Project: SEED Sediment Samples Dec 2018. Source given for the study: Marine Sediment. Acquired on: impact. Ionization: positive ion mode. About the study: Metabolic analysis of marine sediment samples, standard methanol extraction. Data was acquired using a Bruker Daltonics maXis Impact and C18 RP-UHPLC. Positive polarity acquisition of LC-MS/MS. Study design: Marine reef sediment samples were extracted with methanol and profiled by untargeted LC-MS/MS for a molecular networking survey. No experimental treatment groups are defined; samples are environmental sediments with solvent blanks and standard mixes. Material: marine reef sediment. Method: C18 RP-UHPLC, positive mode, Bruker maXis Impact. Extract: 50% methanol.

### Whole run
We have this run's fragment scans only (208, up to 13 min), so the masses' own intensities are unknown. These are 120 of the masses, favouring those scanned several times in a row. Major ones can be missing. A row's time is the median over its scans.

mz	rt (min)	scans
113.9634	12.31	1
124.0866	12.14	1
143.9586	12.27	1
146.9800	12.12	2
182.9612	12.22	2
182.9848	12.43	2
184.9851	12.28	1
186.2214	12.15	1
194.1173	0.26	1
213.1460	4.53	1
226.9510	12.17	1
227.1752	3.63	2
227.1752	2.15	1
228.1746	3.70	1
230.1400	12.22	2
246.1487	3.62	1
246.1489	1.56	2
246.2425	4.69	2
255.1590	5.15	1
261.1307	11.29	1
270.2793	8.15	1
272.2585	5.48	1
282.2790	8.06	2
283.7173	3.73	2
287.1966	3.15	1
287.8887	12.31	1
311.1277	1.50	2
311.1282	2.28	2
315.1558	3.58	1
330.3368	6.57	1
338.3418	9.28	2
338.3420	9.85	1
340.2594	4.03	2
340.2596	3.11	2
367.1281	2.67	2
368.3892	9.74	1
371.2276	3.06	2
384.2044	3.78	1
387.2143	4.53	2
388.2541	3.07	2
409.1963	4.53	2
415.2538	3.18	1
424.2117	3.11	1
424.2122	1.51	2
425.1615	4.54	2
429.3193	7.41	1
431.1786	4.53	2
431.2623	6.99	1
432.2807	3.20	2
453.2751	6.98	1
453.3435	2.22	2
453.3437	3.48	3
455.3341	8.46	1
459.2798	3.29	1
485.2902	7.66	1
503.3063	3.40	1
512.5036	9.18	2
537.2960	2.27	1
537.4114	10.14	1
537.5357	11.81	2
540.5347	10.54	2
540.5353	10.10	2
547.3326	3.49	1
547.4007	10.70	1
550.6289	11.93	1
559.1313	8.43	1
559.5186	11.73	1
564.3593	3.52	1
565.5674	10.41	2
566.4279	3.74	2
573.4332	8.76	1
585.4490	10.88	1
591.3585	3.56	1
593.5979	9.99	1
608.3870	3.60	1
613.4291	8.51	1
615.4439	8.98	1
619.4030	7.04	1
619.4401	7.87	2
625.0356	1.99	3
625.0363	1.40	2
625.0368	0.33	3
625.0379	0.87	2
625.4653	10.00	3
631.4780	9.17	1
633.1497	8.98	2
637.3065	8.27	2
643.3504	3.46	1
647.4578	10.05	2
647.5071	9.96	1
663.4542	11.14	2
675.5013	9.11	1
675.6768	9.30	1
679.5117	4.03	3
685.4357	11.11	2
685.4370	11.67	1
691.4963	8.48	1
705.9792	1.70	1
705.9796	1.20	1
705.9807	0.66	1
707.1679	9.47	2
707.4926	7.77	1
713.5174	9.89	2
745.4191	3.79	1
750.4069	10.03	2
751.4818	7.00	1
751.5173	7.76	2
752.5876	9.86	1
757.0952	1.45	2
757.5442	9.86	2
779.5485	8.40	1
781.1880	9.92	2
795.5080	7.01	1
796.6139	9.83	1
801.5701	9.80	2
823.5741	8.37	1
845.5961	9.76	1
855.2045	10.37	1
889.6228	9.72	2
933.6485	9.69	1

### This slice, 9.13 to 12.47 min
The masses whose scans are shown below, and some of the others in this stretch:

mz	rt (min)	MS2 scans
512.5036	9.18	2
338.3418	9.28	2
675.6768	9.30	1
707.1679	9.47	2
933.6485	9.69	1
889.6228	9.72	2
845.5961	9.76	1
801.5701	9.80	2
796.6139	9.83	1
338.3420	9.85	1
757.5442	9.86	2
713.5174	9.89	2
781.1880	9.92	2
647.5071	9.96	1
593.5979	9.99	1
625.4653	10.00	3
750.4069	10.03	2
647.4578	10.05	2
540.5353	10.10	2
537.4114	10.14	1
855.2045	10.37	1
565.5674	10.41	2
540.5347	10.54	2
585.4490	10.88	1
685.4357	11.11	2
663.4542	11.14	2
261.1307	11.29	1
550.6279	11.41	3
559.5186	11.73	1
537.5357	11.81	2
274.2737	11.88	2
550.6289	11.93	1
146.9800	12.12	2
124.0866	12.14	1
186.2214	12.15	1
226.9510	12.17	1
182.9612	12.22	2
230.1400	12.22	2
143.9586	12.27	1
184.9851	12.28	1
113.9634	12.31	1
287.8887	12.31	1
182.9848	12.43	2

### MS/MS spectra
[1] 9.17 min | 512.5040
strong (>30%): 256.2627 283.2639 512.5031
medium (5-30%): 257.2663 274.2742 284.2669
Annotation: Composition C32H66NO3+; not identified further. This scan alone may not settle the call. (p = 0.96)

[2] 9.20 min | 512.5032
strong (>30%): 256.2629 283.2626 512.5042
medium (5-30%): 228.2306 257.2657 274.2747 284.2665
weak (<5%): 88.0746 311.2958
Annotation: Composition C32H66NO3+; not identified further. This scan alone may not settle the call. (p = 0.96)

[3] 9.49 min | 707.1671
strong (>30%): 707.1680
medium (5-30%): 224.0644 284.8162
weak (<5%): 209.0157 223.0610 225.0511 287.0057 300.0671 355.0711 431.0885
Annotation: Reads as siloxane background ion. This scan alone may not settle the call. (p = 0.93)

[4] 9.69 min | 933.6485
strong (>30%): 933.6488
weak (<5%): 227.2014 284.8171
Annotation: Best ion formula, uncertain: C48H94NaO15+. Another ion of the same compound would help confirm this.

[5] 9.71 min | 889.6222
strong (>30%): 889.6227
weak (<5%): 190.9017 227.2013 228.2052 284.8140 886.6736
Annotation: Best ion formula, uncertain: C46H90NaO14+. This scan alone may not settle the call.

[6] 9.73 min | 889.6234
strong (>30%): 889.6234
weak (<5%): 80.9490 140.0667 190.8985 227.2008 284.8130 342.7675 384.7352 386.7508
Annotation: Best ion formula, uncertain: C46H90NaO14+. This scan alone may not settle the call.

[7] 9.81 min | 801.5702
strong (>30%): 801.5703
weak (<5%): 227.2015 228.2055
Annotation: Composition C42H82NaO12+; not identified further. Another ion of the same compound would help confirm this.

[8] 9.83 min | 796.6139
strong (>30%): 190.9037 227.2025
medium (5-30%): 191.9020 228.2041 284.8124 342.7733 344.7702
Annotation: Best ion formula, uncertain: C42H86NO12+. This scan alone may not settle the call.

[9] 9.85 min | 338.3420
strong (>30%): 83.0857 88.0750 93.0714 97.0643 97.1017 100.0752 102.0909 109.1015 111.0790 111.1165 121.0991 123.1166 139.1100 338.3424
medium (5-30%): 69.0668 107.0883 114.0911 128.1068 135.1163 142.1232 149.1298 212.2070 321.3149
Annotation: Fragment formulas: 102.0909 C5H12NO+, 97.1017 C7H13+. Composition C22H44NO+; not identified further. (p = 0.94)

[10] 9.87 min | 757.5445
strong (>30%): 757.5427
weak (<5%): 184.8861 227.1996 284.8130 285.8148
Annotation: Best ion formula, uncertain: C40H78NaO11+. Another ion of the same compound would help confirm this.

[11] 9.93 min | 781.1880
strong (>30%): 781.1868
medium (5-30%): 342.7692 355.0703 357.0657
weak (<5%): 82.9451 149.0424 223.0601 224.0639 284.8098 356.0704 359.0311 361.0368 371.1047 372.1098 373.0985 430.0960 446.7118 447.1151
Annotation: Reads as siloxane background ion. This scan alone may not settle the call. (p = 0.93)

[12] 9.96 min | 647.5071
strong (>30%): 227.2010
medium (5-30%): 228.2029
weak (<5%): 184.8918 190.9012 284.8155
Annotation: C36H71O9+; most likely C36H70O9 as [M+H]+. No structure assigned. (p = 0.74).
Ranked candidates: 25% CCCCCCCCCCCC(=O)OCCOCCOCCOCCOCCOCCOC(=O)CCCCCCCCCCC as [M+H]+; 5% CCCCCCCCCCCC(=O)OCCOCCOCCOCCOCCOCCOCCOCCOCCCCCCCC as [M+H-H2O]+; 70% none of these

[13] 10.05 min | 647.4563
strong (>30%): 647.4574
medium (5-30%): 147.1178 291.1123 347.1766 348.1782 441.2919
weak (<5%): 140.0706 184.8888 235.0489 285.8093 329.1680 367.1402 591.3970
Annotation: Best ion formula, uncertain: C42H64O3P+. This scan alone may not settle the call.

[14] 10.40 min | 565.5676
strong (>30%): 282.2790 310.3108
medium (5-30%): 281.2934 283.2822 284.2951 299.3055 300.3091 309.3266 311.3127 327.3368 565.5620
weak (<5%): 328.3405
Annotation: Assigned product ions: 327.3368 C20H43N2O+, 310.3108 C20H40NO+, 309.3266 C20H41N2+, 299.3055 C18H39N2O+, 284.2951 C18H38NO+, 282.2790 C18H36NO+. Likely N-[2-(hexadecanoylamino)ethyl]octadecanamide, CCCCCCCCCCCCCCCCCC(=O)NCCNC(=O)CCCCCCCCCCCCCCC or a close isomer (C36H72N2O2, [M+H]+). (p = 0.73) Class: Fatty Acyls.

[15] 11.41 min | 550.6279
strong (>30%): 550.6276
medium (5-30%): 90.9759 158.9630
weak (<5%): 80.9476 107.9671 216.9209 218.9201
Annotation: Reads as inorganic or metal-containing ion. (p = 0.80)

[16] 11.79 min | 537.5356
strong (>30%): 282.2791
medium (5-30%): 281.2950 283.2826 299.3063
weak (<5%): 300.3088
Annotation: Peaks explained: 299.3063 C18H39N2O+, 282.2791 C18H36NO+, 281.2950 C18H37N2+. [M+H]+ of C34H68N2O2; a weak lead is N-[2-(hexadecanoylamino)ethyl]hexadecanamide, CCCCCCCCCCCCCCCC(=O)NCCNC(=O)CCCCCCCCCCCCCCC or something close to it. (p = 0.68) Class: Fatty Acyls.

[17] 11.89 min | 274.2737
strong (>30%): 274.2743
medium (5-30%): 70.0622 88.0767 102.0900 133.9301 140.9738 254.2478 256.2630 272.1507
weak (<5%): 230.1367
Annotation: [M+H]+ of C16H35NO2; a weak lead is Lauryldiethanolamine, CCCCCCCCCCCCN(CCO)CCO or something close to it.

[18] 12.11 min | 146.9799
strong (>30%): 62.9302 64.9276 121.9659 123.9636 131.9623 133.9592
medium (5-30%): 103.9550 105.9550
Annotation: Reads as inorganic or metal-containing ion. (p = 0.80)

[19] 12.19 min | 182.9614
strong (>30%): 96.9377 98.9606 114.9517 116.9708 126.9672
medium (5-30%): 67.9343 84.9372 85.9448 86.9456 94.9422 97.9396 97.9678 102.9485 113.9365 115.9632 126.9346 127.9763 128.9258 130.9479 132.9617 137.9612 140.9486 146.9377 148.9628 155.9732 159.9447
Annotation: Reads as inorganic or metal-containing ion. (p = 0.80)

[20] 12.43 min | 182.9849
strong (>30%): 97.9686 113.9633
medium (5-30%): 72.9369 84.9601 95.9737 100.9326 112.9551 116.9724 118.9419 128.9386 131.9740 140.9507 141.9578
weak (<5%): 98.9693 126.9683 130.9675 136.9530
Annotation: Reads as inorganic or metal-containing ion. (p = 0.80)

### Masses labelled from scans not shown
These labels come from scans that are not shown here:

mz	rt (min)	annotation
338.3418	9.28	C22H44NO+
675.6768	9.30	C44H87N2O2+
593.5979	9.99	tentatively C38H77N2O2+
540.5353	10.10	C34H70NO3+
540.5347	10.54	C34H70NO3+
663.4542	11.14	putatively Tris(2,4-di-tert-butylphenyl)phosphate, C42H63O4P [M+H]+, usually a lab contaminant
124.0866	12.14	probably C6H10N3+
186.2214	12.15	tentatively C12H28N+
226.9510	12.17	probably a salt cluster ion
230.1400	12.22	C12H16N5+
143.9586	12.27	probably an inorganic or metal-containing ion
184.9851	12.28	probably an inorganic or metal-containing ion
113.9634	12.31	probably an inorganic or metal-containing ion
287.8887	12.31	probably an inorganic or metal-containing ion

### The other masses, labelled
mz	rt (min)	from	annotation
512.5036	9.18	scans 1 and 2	probably C32H66NO3+
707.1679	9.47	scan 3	probably a siloxane background ion
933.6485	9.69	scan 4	tentatively C48H94NaO15+
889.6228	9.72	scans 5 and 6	tentatively C46H90NaO14+
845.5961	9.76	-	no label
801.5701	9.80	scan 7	probably C42H82NaO12+
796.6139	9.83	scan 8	tentatively C42H86NO12+
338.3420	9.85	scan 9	C22H44NO+
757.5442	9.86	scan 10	tentatively C40H78NaO11+
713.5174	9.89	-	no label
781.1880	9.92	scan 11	probably a siloxane background ion
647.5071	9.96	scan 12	probably C36H70O9 [M+H]+
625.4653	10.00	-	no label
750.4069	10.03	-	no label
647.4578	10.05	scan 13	tentatively C42H64O3P+
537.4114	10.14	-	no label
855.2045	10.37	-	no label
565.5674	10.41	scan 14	likely N-[2-(hexadecanoylamino)ethyl]octadecanamide or an isomer, C36H72N2O2 [M+H]+, usually a lab contaminant
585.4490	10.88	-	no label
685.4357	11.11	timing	probably [M+Na]+ of the molecule that gives 663.4542 (putatively Tris(2,4-di-tert-butylphenyl)phosphate), usually a lab contaminant
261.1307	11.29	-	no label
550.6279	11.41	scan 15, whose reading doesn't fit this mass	no label
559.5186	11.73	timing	probably [M+Na]+ of the molecule that gives 537.5357 (tentatively N-[2-(hexadecanoylamino)ethyl]hexadecanamide or an isomer), usually a lab contaminant
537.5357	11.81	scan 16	tentatively N-[2-(hexadecanoylamino)ethyl]hexadecanamide or an isomer, C34H68N2O2 [M+H]+, usually a lab contaminant
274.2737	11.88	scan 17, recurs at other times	tentatively Lauryldiethanolamine or an isomer, C16H35NO2 [M+H]+, usually a lab contaminant (perhaps background, or a peak's tail)
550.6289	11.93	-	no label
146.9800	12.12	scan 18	probably an inorganic or metal-containing ion
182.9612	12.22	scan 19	probably an inorganic or metal-containing ion
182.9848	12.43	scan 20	probably an inorganic or metal-containing ion

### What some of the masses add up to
- At 11.14 min, 2 masses probably come from one molecule, putatively Tris(2,4-di-tert-butylphenyl)phosphate (C42H63O4P), usually a lab contaminant: 663.4542 [M+H]+ and 685.4357 [M+Na]+.
- At 11.81 min, 2 masses probably come from one molecule, tentatively N-[2-(hexadecanoylamino)ethyl]hexadecanamide or an isomer (C34H68N2O2), usually a lab contaminant: 537.5357 [M+H]+ and 559.5186 [M+Na]+.